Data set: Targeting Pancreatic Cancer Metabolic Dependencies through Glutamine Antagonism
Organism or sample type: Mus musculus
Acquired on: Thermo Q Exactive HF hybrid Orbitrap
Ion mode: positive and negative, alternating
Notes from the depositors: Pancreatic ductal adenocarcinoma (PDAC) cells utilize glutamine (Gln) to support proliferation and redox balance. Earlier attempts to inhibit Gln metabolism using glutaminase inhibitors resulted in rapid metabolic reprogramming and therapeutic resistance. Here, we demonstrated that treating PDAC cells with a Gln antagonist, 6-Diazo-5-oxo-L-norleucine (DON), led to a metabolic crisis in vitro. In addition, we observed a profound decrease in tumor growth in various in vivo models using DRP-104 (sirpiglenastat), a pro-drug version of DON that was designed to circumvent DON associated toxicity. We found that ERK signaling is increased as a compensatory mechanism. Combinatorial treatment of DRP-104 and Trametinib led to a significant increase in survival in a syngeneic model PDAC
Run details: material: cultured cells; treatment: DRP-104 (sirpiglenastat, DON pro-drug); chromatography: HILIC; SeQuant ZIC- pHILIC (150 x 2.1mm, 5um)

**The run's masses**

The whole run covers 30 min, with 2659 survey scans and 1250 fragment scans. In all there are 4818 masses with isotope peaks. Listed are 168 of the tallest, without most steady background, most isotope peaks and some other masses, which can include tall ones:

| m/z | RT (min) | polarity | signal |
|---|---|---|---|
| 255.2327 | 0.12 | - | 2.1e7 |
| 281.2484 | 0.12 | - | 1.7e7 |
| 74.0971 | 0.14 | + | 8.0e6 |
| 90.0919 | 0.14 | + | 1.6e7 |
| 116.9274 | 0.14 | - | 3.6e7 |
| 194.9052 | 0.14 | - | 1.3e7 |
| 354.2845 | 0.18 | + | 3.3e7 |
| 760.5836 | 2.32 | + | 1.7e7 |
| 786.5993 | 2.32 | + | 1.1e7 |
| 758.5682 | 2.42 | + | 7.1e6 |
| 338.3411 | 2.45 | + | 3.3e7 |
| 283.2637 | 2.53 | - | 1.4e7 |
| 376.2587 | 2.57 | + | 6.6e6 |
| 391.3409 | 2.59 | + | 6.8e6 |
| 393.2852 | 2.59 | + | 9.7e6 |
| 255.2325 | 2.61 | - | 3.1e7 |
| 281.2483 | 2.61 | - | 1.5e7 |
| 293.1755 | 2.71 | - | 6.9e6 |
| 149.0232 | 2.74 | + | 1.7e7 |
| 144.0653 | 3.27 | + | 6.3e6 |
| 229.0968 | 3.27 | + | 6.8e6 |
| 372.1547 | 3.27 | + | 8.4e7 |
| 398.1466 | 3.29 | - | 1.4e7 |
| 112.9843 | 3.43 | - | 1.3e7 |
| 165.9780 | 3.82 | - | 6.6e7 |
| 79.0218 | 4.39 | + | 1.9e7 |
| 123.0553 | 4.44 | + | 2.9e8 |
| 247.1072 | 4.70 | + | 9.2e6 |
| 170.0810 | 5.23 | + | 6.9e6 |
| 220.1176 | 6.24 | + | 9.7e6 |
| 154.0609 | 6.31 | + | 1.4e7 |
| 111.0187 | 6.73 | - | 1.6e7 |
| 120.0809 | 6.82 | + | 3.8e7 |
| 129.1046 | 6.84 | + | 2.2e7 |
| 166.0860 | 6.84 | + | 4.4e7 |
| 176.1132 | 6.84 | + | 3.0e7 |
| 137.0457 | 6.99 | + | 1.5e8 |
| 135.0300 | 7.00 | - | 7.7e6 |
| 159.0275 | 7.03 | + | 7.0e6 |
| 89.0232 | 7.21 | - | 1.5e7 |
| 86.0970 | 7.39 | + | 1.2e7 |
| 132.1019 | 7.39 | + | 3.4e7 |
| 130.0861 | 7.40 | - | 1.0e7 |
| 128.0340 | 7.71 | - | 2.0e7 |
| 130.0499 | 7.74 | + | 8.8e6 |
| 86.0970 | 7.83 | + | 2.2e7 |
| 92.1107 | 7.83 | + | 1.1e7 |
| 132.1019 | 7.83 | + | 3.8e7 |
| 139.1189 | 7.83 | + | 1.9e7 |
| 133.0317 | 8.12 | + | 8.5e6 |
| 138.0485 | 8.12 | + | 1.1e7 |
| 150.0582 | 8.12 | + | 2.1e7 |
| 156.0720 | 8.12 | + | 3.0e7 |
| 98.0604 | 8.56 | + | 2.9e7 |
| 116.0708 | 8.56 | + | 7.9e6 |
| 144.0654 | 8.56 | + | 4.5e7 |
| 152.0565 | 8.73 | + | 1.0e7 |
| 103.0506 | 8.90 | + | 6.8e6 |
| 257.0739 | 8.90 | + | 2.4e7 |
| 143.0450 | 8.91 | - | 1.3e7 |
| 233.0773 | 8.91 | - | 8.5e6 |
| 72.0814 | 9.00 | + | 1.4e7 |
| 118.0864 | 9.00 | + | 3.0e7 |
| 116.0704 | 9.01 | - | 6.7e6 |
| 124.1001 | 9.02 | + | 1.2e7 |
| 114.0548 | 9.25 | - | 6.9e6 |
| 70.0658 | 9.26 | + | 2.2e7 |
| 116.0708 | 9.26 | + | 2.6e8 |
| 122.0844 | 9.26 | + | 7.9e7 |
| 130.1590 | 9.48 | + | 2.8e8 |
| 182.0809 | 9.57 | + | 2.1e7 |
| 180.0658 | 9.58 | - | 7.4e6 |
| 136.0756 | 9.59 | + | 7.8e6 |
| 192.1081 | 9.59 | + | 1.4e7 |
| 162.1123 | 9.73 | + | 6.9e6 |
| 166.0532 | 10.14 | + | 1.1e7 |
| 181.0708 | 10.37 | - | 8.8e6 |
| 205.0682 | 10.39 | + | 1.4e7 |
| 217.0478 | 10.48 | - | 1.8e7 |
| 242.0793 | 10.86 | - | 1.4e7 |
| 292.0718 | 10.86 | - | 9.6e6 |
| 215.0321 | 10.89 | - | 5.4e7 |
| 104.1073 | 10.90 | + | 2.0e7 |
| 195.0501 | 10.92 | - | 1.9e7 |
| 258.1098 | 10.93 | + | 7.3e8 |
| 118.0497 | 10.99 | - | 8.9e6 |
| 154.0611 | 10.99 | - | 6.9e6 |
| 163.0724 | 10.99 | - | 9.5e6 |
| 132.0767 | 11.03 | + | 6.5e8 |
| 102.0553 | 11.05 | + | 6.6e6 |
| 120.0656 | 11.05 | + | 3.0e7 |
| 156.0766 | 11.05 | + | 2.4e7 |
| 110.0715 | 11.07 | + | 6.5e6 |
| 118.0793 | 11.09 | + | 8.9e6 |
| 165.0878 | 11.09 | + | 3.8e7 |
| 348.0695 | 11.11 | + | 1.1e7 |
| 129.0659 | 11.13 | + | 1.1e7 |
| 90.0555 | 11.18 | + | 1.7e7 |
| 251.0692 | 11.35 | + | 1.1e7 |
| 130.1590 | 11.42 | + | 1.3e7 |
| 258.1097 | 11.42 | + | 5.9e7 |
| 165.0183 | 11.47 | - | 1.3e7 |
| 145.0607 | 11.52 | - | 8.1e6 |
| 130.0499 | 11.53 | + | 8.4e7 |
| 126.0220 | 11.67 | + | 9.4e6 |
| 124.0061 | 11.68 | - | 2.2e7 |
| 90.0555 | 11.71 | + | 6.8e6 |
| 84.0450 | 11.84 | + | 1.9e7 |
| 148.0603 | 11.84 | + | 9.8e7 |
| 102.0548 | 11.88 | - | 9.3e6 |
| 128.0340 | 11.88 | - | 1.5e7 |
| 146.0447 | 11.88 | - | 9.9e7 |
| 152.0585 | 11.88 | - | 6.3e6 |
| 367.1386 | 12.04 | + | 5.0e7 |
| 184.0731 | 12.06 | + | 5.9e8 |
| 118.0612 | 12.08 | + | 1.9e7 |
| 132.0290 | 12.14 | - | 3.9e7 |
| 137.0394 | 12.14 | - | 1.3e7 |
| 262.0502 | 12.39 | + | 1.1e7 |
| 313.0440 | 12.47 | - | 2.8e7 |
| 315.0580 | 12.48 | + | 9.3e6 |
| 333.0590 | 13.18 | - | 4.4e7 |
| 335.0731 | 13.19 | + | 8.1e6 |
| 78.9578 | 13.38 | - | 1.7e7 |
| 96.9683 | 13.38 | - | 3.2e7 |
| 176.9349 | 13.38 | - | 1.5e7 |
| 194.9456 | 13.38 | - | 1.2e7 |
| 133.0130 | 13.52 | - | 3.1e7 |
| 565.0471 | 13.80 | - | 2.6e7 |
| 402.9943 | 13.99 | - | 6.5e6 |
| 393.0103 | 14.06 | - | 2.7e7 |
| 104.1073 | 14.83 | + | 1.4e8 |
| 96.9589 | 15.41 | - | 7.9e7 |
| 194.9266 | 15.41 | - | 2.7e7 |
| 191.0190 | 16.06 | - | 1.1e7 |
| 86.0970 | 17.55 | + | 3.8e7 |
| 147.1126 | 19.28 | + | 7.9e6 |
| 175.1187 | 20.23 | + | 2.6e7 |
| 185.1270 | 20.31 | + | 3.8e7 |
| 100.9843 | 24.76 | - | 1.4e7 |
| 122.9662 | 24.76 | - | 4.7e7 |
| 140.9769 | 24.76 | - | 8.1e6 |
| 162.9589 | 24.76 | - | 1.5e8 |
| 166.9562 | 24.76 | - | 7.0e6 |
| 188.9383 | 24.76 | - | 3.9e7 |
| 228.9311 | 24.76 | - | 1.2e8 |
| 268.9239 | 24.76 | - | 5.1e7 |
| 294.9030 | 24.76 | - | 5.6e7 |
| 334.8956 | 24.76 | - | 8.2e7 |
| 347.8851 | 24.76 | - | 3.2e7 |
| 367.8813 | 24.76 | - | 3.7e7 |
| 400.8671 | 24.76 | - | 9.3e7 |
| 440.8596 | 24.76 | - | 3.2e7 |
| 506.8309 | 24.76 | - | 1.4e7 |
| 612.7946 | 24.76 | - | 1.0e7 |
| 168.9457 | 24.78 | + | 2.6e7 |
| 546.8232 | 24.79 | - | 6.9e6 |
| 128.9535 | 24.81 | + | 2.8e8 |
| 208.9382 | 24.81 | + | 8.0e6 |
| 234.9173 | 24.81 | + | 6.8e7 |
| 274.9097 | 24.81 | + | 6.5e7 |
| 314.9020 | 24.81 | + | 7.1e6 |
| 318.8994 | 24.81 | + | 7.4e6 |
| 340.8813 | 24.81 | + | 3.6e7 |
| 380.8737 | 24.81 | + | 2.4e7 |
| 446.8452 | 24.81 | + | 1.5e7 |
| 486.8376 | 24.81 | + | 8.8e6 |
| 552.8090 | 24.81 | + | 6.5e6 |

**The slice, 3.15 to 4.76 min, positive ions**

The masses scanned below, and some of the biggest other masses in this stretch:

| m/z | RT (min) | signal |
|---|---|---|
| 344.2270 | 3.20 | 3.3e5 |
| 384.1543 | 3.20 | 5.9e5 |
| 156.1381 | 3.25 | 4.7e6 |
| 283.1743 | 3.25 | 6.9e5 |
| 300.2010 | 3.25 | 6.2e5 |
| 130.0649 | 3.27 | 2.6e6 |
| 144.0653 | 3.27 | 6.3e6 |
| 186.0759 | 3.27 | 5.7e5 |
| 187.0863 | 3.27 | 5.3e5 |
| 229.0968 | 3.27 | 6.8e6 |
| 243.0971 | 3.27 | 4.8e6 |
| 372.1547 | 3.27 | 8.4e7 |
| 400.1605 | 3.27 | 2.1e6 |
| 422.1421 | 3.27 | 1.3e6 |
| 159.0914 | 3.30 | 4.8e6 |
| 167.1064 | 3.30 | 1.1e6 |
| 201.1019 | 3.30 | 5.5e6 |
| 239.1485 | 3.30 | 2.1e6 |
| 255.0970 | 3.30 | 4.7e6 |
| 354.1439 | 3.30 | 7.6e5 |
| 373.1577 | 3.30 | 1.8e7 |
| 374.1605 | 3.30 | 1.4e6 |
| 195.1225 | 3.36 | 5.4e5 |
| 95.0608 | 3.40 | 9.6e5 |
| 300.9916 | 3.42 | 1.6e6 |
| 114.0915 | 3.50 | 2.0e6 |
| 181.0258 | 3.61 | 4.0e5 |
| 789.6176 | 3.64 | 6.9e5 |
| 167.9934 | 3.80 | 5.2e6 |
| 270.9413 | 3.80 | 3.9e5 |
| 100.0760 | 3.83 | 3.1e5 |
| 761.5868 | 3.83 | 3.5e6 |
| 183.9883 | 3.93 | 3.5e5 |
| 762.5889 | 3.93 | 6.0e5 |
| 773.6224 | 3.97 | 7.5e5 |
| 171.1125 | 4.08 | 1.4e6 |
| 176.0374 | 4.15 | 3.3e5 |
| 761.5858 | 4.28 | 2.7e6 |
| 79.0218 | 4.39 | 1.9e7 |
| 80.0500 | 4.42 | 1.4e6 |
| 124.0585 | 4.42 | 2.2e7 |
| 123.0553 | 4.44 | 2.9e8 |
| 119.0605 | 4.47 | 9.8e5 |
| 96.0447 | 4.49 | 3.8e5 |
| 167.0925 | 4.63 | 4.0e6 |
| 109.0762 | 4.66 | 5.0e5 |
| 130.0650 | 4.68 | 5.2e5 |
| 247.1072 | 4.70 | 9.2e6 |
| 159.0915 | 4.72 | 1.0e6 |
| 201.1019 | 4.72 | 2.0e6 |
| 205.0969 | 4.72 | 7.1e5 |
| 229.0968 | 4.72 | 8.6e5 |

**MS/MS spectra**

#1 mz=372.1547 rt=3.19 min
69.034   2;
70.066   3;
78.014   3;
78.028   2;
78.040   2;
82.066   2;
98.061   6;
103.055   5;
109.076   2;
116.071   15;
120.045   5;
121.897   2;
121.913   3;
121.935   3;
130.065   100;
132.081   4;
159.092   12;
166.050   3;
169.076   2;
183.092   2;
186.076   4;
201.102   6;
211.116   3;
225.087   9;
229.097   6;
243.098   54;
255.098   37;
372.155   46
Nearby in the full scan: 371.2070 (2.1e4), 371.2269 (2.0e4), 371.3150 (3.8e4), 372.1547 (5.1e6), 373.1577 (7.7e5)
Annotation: No confident match or formula.

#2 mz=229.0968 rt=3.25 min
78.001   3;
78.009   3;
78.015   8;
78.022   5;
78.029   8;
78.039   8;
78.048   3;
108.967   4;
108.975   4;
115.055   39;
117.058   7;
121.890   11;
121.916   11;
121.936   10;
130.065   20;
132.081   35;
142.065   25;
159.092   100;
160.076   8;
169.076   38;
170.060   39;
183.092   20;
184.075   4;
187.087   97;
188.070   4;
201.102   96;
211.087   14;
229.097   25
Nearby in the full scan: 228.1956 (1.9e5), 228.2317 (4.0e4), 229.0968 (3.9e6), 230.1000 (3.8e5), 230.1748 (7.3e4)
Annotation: Mass differences fit CO to 201.102, C2H2O to 187.087, CH2O2 to 183.092, C2H4O2 to 169.076. Best ion formula, uncertain: C13H13N2O2+. This spectrum alone may not be enough to confirm it. (p = 0.83).
Possible structures for C13H14N2O3 [M+H-H2O]+ (probability):
  N-Acetyltryptophan, CC(=O)NC(Cc1c[nH]c2ccccc12)C(=O)O 50%
  something else 50%

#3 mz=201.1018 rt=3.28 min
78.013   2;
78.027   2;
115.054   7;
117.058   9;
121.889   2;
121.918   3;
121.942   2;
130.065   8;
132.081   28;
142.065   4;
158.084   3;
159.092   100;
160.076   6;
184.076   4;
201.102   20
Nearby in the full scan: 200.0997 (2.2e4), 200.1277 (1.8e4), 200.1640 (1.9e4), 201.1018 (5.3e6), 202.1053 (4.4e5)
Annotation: Peaks explained: 159.092 C10H11N2+, 132.081 C9H10N+. Ion formula C12H13N2O+; adduct and structure open. (p = 0.99)

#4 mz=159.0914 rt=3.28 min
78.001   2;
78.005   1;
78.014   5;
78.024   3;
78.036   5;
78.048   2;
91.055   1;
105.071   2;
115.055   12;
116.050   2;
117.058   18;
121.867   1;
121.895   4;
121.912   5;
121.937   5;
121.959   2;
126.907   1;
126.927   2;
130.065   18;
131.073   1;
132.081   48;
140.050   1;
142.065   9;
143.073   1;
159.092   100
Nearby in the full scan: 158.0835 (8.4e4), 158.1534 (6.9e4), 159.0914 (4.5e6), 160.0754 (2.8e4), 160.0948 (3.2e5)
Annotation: Comes out with scan 2, whose fragments include this mass, so it may be a piece broken off in the ion source. Going by this scan only: Mass differences fit NH3 to 142.065, HCN to 132.081. C10H11N2+; most likely C10H10N2 as [M+H]+. No structure assigned. (p = 0.90). Class: Indoles and derivatives.
Possible structures for C10H10N2 [M+H]+ (probability):
  1,2,3,4-tetrahydropyrrolo[2,3-b]indole, c1ccc2c3c([nH]c2c1)NCC3 21%
  3-(aziridin-2-yl)-1H-indole, c1ccc2c(C3CN3)c[nH]c2c1 10%
  2-(1H-indol-3-yl)ethanimine, N=CCc1c[nH]c2ccccc12 6%
  something else 63%

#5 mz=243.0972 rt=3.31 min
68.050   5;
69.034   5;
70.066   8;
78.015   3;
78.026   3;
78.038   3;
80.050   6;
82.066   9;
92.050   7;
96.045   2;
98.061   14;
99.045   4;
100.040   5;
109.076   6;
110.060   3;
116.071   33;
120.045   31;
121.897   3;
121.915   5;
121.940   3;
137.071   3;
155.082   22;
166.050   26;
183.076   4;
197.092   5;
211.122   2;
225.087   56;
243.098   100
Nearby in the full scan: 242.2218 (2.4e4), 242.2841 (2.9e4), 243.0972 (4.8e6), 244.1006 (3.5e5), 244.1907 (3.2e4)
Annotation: Mass differences fit H2O to 225.087. Ion formula C10H15N2O5+; adduct and structure open. (p = 0.99).
Possible structures for C10H14N2O5 [M+H]+ (probability):
  CC(=O)NC1CN(C(C(=O)O)=C(C)CO)C1=O 16%
  CC(=O)NC1C(=O)N2C1CCC(O)C2C(=O)O (in silico) 3%
  something else 81%

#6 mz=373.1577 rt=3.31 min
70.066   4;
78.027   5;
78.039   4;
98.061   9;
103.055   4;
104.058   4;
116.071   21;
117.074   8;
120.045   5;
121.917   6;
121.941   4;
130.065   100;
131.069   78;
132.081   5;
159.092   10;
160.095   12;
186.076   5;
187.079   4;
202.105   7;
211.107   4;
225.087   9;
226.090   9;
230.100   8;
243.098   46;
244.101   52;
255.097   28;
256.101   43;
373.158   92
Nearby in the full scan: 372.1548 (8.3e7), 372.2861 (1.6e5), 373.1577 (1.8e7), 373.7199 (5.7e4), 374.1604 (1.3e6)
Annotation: Unknown.

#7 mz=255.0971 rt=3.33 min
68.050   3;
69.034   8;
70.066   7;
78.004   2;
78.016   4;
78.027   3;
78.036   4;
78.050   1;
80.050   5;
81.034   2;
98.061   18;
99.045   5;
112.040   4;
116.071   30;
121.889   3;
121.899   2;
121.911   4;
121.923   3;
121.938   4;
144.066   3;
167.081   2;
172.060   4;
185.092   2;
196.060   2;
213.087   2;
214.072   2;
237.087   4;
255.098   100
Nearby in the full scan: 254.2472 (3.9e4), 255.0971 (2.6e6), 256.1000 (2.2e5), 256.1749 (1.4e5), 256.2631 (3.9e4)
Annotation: Best ion formula, uncertain: C11H15N2O5+. (p = 0.87)

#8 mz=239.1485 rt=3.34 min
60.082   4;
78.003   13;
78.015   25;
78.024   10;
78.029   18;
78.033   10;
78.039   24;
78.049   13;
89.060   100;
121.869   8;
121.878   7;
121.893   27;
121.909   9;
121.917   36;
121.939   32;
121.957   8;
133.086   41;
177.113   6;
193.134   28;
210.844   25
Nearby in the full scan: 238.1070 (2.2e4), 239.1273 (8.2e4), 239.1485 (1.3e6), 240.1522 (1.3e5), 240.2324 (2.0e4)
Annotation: Likely pentaethylene glycol, OCCOCCOCCOCCOCCO or a close isomer (C10H22O6, [M+H]+). Much of the strong signal is not assigned to this ion.

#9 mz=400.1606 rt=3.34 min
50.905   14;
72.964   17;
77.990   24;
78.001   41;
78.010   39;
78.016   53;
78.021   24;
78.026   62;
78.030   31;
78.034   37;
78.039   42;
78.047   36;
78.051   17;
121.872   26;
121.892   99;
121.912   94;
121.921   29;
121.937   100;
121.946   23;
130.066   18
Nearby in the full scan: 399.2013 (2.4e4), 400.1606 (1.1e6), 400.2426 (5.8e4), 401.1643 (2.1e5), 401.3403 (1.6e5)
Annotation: No annotation.

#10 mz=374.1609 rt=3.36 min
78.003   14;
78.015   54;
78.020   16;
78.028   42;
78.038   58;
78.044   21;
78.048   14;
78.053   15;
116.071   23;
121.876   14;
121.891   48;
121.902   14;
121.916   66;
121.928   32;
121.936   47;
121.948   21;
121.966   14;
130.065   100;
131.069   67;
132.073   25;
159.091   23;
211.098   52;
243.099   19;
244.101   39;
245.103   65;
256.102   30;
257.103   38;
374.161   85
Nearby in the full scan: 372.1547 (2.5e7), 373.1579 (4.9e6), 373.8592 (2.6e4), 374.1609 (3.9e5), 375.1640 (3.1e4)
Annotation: Not annotated.

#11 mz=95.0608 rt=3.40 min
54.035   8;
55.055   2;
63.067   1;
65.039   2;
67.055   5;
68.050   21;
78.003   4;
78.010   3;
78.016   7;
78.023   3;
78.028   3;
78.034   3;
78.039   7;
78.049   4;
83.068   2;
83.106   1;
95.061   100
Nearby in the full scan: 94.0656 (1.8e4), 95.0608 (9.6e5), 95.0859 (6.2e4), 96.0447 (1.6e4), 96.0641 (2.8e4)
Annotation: Mass differences fit NH3 to 78.034, HCN to 68.050. Assigned product ions: 78.034 C5H4N+, 68.050 C4H6N+, 54.035 C3H4N+. Ion formula C5H7N2+; adduct and structure open.

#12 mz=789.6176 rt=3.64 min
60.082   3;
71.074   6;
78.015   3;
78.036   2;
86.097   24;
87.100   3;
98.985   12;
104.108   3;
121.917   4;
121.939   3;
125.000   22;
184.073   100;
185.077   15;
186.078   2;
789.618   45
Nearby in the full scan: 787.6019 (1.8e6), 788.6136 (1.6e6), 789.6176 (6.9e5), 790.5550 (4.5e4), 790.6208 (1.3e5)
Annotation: [M+H]+ of PC 36:1, C44H86NO8P. The selected precursor is its M+1 isotope peak. (p = 0.90)

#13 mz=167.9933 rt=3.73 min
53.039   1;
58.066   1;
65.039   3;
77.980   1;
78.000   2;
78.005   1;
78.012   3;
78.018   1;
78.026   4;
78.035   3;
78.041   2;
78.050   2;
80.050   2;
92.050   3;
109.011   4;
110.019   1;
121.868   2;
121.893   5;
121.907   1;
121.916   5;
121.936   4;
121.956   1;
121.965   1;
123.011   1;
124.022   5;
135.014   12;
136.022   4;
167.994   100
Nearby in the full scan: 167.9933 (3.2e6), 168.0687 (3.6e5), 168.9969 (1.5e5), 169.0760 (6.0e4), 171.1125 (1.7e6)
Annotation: [M+H]+ of C7H5NS2; best candidate, uncertain: 2-Mercaptobenzothiazole, Sc1nc2ccccc2s1. (p = 0.58). Class: Benzothiazoles.
Possible structures for C7H5NS2 [M+H]+ (probability):
  2-Mercaptobenzothiazole, Sc1nc2ccccc2s1 58%
  something else 42%

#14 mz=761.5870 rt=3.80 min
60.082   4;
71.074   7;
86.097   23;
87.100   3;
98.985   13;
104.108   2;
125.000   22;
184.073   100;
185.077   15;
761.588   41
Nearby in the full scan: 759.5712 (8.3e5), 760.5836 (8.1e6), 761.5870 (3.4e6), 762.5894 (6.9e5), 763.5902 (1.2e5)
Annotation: Ion formula C42H83NO8P+; adduct and structure open. (p = 0.97) Class: Glycerophospholipids. The selected precursor is its M+1 isotope peak.

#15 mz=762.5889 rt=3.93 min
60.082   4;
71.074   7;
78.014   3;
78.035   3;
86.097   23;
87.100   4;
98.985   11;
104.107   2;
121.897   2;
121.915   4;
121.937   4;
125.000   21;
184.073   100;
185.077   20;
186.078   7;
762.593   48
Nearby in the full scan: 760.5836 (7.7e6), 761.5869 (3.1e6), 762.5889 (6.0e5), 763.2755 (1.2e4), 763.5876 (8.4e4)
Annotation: Best ion formula, uncertain: C42H83NO8P+. The selected precursor is its M+2 isotope peak. (p = 0.60)

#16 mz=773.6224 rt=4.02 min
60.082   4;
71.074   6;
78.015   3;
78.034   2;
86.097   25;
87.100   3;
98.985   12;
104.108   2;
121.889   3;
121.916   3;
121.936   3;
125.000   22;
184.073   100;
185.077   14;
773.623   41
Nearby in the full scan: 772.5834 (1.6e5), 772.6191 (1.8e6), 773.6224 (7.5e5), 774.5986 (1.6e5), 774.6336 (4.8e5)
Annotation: Probably PC O-36:2, C44H86NO7P, as [M+H]+. The selected precursor is its M+1 isotope peak. (p = 0.85)

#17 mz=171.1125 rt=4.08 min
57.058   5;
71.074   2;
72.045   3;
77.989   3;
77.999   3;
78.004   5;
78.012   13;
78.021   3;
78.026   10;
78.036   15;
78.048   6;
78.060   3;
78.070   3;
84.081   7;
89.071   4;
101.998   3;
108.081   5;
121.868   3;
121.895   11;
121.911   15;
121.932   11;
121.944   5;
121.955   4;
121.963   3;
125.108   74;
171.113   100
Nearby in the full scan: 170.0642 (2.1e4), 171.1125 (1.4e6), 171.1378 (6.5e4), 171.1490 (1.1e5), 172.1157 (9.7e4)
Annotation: Mass differences fit CH2O2 to 125.108. C8H15N2O2+; most likely C8H14N2O2 as [M+H]+. No structure assigned.

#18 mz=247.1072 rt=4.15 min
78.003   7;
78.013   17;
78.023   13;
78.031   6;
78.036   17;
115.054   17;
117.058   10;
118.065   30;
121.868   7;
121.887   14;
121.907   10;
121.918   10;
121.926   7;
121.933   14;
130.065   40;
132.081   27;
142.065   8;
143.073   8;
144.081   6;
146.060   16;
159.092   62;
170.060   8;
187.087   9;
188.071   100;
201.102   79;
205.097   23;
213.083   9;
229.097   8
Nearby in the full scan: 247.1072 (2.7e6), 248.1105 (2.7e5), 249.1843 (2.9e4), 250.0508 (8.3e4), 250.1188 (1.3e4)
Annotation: Mass differences fit C2H2O to 205.097, CH2O2 to 201.102, C5H7NO3 to 118.065. [M+H]+ of C13H14N2O3; best candidate, uncertain: N-Acetyltryptophan, CC(=O)NC(Cc1c[nH]c2ccccc12)C(=O)O. A better scan would help confirm this. (p = 0.54).
Possible structures for C13H14N2O3 [M+H]+ (probability):
  N-Acetyltryptophan, CC(=O)NC(Cc1c[nH]c2ccccc12)C(=O)O 54%
  2-acetamido-3-(1H-indol-4-yl)propanoic acid, CC(=O)NC(Cc1cccc2[nH]ccc12)C(=O)O 4%
  something else 42%

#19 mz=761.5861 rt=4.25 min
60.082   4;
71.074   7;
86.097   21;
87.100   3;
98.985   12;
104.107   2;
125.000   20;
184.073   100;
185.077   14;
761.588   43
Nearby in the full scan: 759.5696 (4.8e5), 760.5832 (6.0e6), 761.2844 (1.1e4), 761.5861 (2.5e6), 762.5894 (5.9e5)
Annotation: Ion formula C42H83NO8P+; adduct and structure open. (p = 0.95) Class: Glycerophospholipids. The selected precursor is its M+1 isotope peak.

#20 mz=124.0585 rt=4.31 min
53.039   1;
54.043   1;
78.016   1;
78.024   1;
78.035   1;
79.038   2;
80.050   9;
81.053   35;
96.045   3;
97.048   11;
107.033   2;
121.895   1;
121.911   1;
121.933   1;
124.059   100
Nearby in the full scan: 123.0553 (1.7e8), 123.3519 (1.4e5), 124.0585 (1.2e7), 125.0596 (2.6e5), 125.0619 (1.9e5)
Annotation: Mass differences fit HCN to 97.048, HNCO to 81.053. Ion formula C6H7N2O+; adduct and structure open. The selected precursor is its M+1 isotope peak.

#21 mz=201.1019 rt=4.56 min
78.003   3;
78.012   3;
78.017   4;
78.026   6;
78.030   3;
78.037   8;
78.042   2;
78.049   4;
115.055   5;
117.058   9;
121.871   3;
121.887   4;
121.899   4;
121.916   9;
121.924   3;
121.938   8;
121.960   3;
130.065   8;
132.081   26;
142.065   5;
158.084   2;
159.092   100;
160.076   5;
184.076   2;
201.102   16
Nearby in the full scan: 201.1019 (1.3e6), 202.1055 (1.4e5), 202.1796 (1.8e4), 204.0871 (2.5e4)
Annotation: Ion formula C12H13N2O+; adduct and structure open. (p = 0.99)

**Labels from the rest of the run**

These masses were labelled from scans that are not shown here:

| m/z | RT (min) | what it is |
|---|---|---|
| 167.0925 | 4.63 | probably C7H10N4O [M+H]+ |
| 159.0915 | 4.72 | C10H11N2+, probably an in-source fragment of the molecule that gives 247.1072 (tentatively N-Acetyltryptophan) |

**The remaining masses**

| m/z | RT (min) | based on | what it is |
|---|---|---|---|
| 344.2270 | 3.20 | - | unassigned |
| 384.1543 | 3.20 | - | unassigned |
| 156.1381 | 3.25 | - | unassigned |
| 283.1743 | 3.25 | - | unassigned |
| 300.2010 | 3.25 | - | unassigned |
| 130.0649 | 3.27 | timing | probably an in-source fragment of the molecule that gives 159.0914 (C10H10N2) |
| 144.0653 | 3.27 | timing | probably an in-source fragment of the molecule that gives 255.0970 (tentatively C11H15N2O5+) |
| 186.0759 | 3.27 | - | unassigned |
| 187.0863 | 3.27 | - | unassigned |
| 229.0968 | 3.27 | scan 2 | tentatively C13H13N2O2+ |
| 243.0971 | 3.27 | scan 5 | C10H15N2O5+ |
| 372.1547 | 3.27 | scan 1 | unassigned |
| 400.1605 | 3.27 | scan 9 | unassigned |
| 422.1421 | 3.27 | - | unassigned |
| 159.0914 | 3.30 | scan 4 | probably C10H10N2 [M+H]+ |
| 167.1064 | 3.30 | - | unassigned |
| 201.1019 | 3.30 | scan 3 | C12H13N2O+ |
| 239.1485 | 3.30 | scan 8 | likely pentaethylene glycol or an isomer, C10H22O6 [M+H]+ (the spectrum may be mixed), usually a lab contaminant |
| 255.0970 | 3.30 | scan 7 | tentatively C11H15N2O5+ |
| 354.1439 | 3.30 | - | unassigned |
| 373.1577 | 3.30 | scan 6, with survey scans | probably an isotope peak of 372.1547 |
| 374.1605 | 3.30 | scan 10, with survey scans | probably an isotope peak of 372.1547 |
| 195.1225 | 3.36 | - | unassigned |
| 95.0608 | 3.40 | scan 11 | probably C5H7N2+ |
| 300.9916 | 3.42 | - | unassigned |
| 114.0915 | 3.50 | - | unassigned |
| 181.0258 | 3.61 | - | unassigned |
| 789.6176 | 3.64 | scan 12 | perhaps an isotope peak of C44H87NO8P+ |
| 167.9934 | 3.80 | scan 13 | tentatively 2-Mercaptobenzothiazole, C7H5NS2 [M+H]+, usually a lab contaminant |
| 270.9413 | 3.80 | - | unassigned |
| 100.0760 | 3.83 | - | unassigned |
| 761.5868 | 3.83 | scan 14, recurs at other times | perhaps an isotope peak of C42H83NO8P+ (perhaps background, or a peak's tail) |
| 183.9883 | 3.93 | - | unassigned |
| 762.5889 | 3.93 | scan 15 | perhaps an isotope peak of C42H83NO8P+ |
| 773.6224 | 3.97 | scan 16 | perhaps an isotope peak of C44H87NO7P+ |
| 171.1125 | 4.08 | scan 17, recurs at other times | probably C8H14N2O2 [M+H]+ (perhaps background, or a peak's tail) |
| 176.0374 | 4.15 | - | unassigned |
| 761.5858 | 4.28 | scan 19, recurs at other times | perhaps an isotope peak of C42H83NO8P+ (perhaps background, or a peak's tail) |
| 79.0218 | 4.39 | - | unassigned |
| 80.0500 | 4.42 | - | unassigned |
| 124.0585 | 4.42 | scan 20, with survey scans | probably an isotope peak of 123.0553 |
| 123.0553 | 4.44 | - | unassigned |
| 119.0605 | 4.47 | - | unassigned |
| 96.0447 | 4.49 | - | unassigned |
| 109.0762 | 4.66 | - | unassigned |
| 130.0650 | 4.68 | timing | probably an in-source fragment of the molecule that gives 247.1072 (tentatively N-Acetyltryptophan) |
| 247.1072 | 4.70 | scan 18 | tentatively N-Acetyltryptophan, C13H14N2O3 [M+H]+ |
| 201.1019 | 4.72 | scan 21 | C12H13N2O+ |
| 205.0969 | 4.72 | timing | probably an in-source fragment of the molecule that gives 247.1072 (tentatively N-Acetyltryptophan) |
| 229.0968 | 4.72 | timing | probably [M+H-H2O]+ of the molecule that gives 247.1072 (tentatively N-Acetyltryptophan) |

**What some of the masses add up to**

- At 3.30 min, 2 masses probably come from one molecule, C10H10N2: 159.0914 [M+H]+ and 130.0649 fragment.
- At 4.70 min, 5 masses probably come from one molecule, tentatively N-Acetyltryptophan (C13H14N2O3): 247.1072 [M+H]+, 229.0968 [M+H-H2O]+, 130.0650 fragment, 159.0915 fragment and 205.0969 fragment.